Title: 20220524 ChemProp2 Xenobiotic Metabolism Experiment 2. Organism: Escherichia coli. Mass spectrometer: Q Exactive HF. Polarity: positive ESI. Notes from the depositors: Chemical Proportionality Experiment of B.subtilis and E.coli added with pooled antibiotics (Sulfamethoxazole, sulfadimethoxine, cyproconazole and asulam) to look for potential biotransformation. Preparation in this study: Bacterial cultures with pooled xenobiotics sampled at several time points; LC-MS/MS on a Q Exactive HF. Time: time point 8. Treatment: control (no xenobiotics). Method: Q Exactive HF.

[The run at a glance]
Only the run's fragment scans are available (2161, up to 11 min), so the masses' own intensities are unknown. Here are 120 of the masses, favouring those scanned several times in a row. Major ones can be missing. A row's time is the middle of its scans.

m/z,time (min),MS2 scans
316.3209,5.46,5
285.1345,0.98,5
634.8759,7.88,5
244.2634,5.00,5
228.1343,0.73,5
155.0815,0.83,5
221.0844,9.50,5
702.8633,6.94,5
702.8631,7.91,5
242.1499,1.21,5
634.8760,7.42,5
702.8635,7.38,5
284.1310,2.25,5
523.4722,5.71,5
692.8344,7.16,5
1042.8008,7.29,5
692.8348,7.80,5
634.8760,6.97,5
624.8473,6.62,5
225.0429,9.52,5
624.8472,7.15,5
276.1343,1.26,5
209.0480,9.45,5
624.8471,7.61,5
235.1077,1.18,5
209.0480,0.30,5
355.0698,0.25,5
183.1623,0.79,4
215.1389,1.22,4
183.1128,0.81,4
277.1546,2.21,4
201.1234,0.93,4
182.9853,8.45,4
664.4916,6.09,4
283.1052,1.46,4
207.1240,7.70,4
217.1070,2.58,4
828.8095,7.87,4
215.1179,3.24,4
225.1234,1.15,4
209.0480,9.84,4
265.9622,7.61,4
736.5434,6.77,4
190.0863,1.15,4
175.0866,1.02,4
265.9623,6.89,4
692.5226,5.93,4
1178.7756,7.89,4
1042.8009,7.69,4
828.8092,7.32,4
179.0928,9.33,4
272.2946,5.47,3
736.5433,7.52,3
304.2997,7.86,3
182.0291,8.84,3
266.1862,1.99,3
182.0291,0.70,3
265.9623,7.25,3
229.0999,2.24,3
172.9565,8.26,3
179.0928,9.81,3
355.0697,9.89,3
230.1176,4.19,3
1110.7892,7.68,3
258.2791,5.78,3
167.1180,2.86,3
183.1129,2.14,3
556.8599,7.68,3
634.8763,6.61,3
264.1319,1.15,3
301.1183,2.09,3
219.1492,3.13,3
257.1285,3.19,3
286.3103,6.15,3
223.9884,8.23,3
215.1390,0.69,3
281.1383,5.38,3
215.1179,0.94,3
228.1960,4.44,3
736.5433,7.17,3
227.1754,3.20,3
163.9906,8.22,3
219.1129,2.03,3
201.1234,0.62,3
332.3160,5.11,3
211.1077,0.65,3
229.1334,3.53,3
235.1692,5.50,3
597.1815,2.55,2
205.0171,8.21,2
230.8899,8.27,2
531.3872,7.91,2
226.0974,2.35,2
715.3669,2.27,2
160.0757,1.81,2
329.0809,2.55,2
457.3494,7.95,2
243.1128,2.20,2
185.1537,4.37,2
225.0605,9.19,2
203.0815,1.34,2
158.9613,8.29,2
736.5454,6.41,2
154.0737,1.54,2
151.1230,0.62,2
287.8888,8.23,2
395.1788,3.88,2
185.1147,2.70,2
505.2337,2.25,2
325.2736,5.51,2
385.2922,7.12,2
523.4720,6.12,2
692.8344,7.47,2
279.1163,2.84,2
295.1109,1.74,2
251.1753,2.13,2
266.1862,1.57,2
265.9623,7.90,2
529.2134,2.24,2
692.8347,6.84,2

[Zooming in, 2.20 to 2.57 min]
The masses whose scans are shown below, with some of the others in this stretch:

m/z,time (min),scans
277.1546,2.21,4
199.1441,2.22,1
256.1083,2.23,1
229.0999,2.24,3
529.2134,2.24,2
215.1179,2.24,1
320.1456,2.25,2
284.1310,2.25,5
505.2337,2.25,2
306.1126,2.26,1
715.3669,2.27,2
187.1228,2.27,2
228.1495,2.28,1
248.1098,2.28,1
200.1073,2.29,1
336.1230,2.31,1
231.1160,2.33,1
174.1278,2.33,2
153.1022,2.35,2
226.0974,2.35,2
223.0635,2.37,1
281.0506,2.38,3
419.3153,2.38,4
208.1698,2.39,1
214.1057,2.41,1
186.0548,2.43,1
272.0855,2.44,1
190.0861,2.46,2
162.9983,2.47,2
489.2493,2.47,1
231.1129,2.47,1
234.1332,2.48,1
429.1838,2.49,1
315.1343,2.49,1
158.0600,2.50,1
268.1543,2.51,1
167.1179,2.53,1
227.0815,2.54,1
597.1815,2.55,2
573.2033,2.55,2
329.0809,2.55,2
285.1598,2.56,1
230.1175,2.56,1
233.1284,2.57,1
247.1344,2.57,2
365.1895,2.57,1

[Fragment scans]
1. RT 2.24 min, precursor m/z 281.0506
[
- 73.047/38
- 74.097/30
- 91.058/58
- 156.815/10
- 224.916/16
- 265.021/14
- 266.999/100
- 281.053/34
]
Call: Likely siloxane background ion.

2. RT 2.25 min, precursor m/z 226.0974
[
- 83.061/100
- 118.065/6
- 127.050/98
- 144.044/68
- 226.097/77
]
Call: Ion C13H12N3O+, likely [M+H]+ of C13H11N3O; structure open. Likely class: Indoles and derivatives.
Chance of each structure for C13H11N3O [M+H]+: 1H-indol-3-yl-(1-methylimidazol-2-yl)methanone, Cn1ccnc1C(=O)c1c[nH]c2ccccc12 0.15 | Cc1c[nH]c(C(=O)c2c[nH]c3ccccc23)n1 (in silico) 0.03 | other 0.82
Assigned peaks: m/z 226.097 C13H12N3O+ (precursor) | m/z 144.044 C9H6NO+ (C4H6N2 lost) | m/z 118.065 C8H8N+ | m/z 83.061 C4H7N2+

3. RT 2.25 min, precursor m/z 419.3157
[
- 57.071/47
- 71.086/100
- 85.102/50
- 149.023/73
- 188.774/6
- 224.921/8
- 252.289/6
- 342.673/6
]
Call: Ion C26H43O4+, likely [M+H]+ of C26H42O4; structure open. Likely class: Benzene and substituted derivatives.
Assigned peaks: m/z 149.023 C8H5O3+ | m/z 85.102 C6H13+ | m/z 71.086 C5H11+ | m/z 57.071 C4H9+

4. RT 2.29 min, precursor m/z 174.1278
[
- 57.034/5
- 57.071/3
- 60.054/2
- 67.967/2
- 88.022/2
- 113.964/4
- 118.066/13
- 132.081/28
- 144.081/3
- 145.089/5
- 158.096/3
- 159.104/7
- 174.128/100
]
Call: Likely 2,2,4-Trimethyl-1,2-dihydroquinoline, CC1=CC(C)(C)Nc2ccccc21 (C12H15N, [M+H]+). A better scan would help confirm this.
Chance of each structure for C12H15N [M+H]+: 2,2,4-Trimethyl-1,2-dihydroquinoline, CC1=CC(C)(C)Nc2ccccc21 0.70 | other 0.30
Assigned peaks: m/z 174.128 C12H16N+ (precursor) | m/z 159.104 C11H13N+• | m/z 158.096 C11H12N+ (CH4 lost) | m/z 145.089 C10H11N+• | m/z 144.081 C10H10N+ (C2H6 lost) | m/z 132.081 C9H10N+ (C3H6 lost) | m/z 118.066 C8H8N+ (C4H8 lost) | m/z 57.071 C4H9+

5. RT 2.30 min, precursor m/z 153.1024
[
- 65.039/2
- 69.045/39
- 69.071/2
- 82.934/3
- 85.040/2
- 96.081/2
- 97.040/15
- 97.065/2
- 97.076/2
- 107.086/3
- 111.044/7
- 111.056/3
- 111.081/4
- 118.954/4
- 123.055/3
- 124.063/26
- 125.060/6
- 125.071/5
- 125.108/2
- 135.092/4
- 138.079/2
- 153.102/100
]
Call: Ion formula C8H13N2O+; adduct and structure open.
Assigned peaks: m/z 153.102 C8H13N2O+ (precursor) | m/z 135.092 C8H11N2+ (H2O lost) | m/z 125.108 C7H13N2+ (CO lost) | m/z 125.071 C6H9N2O+ (C2H4 lost) | m/z 124.063 C6H8N2O+• | m/z 123.055 C6H7N2O+ (C2H6 lost) | m/z 111.081 C7H11O+ (CH2N2 lost) | m/z 111.056 C5H7N2O+ (C3H6 lost) | m/z 97.076 C5H9N2+ (C3H4O lost) | m/z 97.065 C6H9O+ (C2H4N2 lost) | m/z 97.040 C4H5N2O+ (C4H8 lost) | m/z 96.081 C6H10N+ (C2H3NO lost) | m/z 85.040 C3H5N2O+ (C5H8 lost) | m/z 69.071 C5H9+ (C3H4N2O lost) | m/z 69.045 C3H5N2+ (C5H8O lost) | m/z 65.039 C5H5+ (C3H8N2O lost)

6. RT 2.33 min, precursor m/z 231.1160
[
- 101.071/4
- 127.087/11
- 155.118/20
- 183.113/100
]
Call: Ion formula C10H19N2O2S+; adduct and structure open. Likely class: Carboximidic acids and derivatives.
Assigned peaks: m/z 183.113 C9H15N2O2+ (CH4S lost) | m/z 155.118 C8H15N2O+ (C2H4OS lost) | m/z 127.087 C6H11N2O+ | m/z 101.071 C4H9N2O+

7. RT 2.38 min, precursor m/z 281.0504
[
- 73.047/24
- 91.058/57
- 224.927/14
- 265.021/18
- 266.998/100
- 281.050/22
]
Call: Likely siloxane background ion.

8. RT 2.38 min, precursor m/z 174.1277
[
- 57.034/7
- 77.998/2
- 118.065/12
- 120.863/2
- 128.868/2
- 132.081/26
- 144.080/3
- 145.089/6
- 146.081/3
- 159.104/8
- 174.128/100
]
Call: Likely 2,2,4-Trimethyl-1,2-dihydroquinoline, CC1=CC(C)(C)Nc2ccccc21 (C12H15N, [M+H]+).
Chance of each structure for C12H15N [M+H]+: 2,2,4-Trimethyl-1,2-dihydroquinoline, CC1=CC(C)(C)Nc2ccccc21 0.75 | other 0.25
Assigned peaks: m/z 174.128 C12H16N+ (precursor) | m/z 159.104 C11H13N+• | m/z 145.089 C10H11N+• | m/z 144.080 C10H10N+ (C2H6 lost) | m/z 132.081 C9H10N+ (C3H6 lost) | m/z 118.065 C8H8N+ (C4H8 lost)

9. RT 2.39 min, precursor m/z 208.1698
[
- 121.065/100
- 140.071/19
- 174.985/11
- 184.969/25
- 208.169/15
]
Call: Ion formula C13H22NO+; adduct and structure open. Likely class: Phenols.
Assigned peaks: m/z 208.169 C13H22NO+ (precursor) | m/z 121.065 C8H9O+ (C5H13N lost)

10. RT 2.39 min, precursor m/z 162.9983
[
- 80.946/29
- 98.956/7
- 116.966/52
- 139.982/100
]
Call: Likely inorganic or metal-containing ion.

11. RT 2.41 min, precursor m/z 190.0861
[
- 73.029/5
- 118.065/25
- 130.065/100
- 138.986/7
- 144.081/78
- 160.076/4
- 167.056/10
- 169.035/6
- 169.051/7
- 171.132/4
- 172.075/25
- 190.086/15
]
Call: Ion C11H12NO2+, likely [M+H]+ of C11H11NO2; structure open. Likely class: Indoles and derivatives.
Chance of each structure for C11H11NO2 [M+H]+: 2-hydroxy-3-(1H-indol-3-yl)propanal, O=CC(O)Cc1c[nH]c2ccccc12 0.13 | 2-hydroxy-3-(1H-indol-2-yl)propanal, O=CC(O)Cc1cc2ccccc2[nH]1 0.05 | other 0.82
Assigned peaks: m/z 190.086 C11H12NO2+ (precursor) | m/z 172.075 C11H10NO+ (H2O lost) | m/z 160.076 C10H10NO+ (CH2O lost) | m/z 144.081 C10H10N+ (CH2O2 lost) | m/z 130.065 C9H8N+ (C2H4O2 lost) | m/z 118.065 C8H8N+ (C3H4O2 lost) | m/z 73.029 C3H5O2+

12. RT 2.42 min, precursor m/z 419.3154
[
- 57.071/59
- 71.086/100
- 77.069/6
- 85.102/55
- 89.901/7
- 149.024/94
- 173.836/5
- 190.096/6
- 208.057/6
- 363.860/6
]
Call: Ion C26H43O4+, likely [M+H]+ of C26H42O4; structure open. Likely class: Benzene and substituted derivatives.
Assigned peaks: m/z 149.024 C8H5O3+ | m/z 85.102 C6H13+ | m/z 71.086 C5H11+ | m/z 57.071 C4H9+

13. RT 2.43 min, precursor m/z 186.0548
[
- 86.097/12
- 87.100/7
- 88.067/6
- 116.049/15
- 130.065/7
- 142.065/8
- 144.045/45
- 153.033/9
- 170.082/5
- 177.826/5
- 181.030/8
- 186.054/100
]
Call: Ion formula C11H8NO2+; adduct and structure open.
Assigned peaks: m/z 186.054 C11H8NO2+ (precursor) | m/z 144.045 C9H6NO+ (C2H2O lost) | m/z 142.065 C10H8N+ (CO2 lost) | m/z 130.065 C9H8N+ (C2O2 lost) | m/z 116.049 C8H6N+ (C3H2O2 lost)

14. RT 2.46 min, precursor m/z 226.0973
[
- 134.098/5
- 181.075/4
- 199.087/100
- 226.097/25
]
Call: Ion C13H12N3O+, likely [M+H]+ of C13H11N3O; structure open.
Chance of each structure for C13H11N3O [M+H]+: 3,6-diamino-10H-acridin-9-one, Nc1ccc2c(=O)c3ccc(N)cc3[nH]c2c1 0.26 | 4-(2-aminoimidazo[1,2-a]pyridin-3-yl)phenol, Nc1nc2ccccn2c1-c1ccc(O)cc1 0.05 | other 0.69
Assigned peaks: m/z 226.097 C13H12N3O+ (precursor) | m/z 199.087 C12H11N2O+ (HCN lost) | m/z 181.075 C12H9N2+ (CH3NO lost)

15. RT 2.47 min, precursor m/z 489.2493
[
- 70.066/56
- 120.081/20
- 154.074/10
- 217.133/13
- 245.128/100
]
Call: Ion formula C28H33N4O4+; adduct and structure open. Likely class: Carboxylic acids and derivatives.
Assigned peaks: m/z 245.128 C14H17N2O2+ | m/z 217.133 C13H17N2O+ | m/z 120.081 C8H10N+ | m/z 70.066 C4H8N+

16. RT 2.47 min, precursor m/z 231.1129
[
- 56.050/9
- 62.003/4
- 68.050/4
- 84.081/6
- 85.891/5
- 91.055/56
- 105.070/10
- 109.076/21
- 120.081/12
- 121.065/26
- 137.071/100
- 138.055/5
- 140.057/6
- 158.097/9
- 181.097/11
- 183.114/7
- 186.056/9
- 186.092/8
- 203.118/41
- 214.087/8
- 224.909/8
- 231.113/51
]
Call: Ion formula C13H15N2O2+; adduct and structure open.
Chance of each structure for C13H14N2O2 [M+H]+: 6-benzyl-4,7-diazaspiro[2.5]octane-5,8-dione, O=C1NC2(CC2)C(=O)NC1Cc1ccccc1 0.11 | 3-benzyl-6-ethylidenepiperazine-2,5-dione, CC=C1NC(=O)C(Cc2ccccc2)NC1=O (in silico) 0.08 | Streptodiketopiperazine B, C=C1NC(=O)C(Cc2ccccc2)N(C)C1=O 0.03 | other 0.78
Assigned peaks: m/z 231.113 C13H15N2O2+ (precursor) | m/z 214.087 C13H12NO2+ (NH3 lost) | m/z 203.118 C12H15N2O+ (CO lost) | m/z 186.092 C12H12NO+ (CH3NO lost) | m/z 186.056 C11H8NO2+ (C2H7N lost) | m/z 181.097 C9H13N2O2+ (C4H2 lost) | m/z 158.097 C11H12N+ (C2H3NO2 lost) | m/z 138.055 C7H8NO2+ (C6H7N lost) | m/z 137.071 C7H9N2O+ (C6H6O lost) | m/z 121.065 C8H9O+ | m/z 120.081 C8H10N+ | m/z 109.076 C6H9N2+ | m/z 105.070 C8H9+ | m/z 91.055 C7H7+ | m/z 84.081 C5H10N+ | m/z 68.050 C4H6N+ | m/z 62.003 C4N+ | m/z 56.050 C3H6N+

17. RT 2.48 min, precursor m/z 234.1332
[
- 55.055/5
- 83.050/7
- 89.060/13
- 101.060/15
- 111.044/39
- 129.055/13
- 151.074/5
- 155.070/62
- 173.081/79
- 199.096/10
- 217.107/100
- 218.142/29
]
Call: Ion formula C10H20NO5+; adduct and structure open.
Assigned peaks: m/z 217.107 C10H17O5+ (NH3 lost) | m/z 199.096 C10H15O4+ (H2O + NH3 lost) | m/z 173.081 C8H13O4+ (C2H7NO lost) | m/z 155.070 C8H11O3+ | m/z 129.055 C6H9O3+ | m/z 111.044 C6H7O2+ | m/z 101.060 C5H9O2+ | m/z 89.060 C4H9O2+ | m/z 83.050 C5H7O+ | m/z 55.055 C4H7+

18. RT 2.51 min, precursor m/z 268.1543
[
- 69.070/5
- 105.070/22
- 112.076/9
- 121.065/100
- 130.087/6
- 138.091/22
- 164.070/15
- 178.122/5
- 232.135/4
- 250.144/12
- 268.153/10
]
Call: Ion C14H22NO4+, likely [M+H]+ of C14H21NO4; structure open. Likely class: Phenols.
Chance of each structure for C14H21NO4 [M+H]+: CC(C)(CO)C(O)C(=O)NCCc1ccc(O)cc1 (in silico) 0.22 | other 0.78
Assigned peaks: m/z 268.153 C14H22NO4+ (precursor) | m/z 250.144 C14H20NO3+ (H2O lost) | m/z 178.122 C11H16NO+ (C3H6O3 lost) | m/z 164.070 C9H10NO2+ | m/z 138.091 C8H12NO+ | m/z 130.087 C6H12NO2+ | m/z 121.065 C8H9O+ | m/z 112.076 C6H10NO+ | m/z 105.070 C8H9+ | m/z 69.070 C5H9+

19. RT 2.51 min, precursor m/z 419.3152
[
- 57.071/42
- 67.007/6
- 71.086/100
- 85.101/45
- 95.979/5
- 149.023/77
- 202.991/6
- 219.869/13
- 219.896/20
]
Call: Ion C26H43O4+, likely [M+H]+ of C26H42O4; structure open. Likely class: Benzene and substituted derivatives.
Assigned peaks: m/z 149.023 C8H5O3+ | m/z 85.101 C6H13+ | m/z 71.086 C5H11+ | m/z 57.071 C4H9+

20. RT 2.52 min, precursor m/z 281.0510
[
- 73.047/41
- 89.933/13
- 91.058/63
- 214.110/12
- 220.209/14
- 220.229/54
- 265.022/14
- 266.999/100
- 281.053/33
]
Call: Likely siloxane background ion.

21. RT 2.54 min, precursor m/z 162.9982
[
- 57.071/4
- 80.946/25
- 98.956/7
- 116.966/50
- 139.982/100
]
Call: Likely inorganic or metal-containing ion.

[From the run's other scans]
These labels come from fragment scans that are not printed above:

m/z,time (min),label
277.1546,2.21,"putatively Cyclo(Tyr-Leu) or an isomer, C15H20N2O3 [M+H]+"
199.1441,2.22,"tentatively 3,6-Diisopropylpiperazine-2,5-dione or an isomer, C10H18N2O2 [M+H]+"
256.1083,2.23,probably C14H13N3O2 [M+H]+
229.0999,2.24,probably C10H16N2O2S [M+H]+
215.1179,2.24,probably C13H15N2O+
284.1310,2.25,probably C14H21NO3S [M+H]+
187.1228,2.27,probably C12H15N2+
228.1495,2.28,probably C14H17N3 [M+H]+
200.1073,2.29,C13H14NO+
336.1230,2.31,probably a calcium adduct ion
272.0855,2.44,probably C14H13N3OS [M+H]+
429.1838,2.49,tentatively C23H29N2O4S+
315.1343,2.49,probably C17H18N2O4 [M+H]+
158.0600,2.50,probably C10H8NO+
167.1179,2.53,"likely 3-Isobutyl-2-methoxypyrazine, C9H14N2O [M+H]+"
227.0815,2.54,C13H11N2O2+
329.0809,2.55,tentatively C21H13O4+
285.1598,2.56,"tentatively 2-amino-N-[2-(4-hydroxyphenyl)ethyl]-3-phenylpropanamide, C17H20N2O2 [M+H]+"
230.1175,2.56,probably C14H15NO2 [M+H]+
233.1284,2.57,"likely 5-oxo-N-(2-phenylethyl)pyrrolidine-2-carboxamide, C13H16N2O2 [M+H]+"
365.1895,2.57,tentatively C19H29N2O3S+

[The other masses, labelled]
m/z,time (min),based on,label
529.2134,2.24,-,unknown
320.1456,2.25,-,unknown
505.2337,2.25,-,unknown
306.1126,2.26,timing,probably [M+Na]+ of the molecule that gives 284.1310 (C14H21NO3S)
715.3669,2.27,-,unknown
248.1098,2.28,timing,probably [M+H-2H2O]+ of the molecule that gives 284.1310 (C14H21NO3S)
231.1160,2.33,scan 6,C10H19N2O2S+
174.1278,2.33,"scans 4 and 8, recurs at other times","likely 2,2,4-Trimethyl-1,2-dihydroquinoline, C12H15N [M+H]+, usually a lab contaminant (perhaps background, or a peak's tail)"
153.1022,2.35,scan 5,C8H13N2O+
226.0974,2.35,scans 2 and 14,probably C13H11N3O [M+H]+
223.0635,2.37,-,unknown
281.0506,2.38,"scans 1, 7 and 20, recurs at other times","probably a siloxane background ion (perhaps background, or a peak's tail)"
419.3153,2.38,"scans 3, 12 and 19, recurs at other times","probably C26H42O4 [M+H]+ (perhaps background, or a peak's tail)"
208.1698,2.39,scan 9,C13H22NO+
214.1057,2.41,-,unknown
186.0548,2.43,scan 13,C11H8NO2+
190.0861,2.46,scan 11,probably C11H11NO2 [M+H]+
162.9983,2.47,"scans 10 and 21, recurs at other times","probably an inorganic or metal-containing ion (perhaps background, or a peak's tail)"
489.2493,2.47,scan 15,C28H33N4O4+
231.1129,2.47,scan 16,C13H15N2O2+
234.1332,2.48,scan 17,C10H20NO5+
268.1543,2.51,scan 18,probably C14H21NO4 [M+H]+
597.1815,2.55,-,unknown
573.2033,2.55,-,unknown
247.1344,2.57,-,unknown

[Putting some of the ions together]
- At 2.25 min, 3 masses probably come from one molecule, C14H21NO3S: 284.1310 [M+H]+, 306.1126 [M+Na]+ and 248.1098 [M+H-2H2O]+.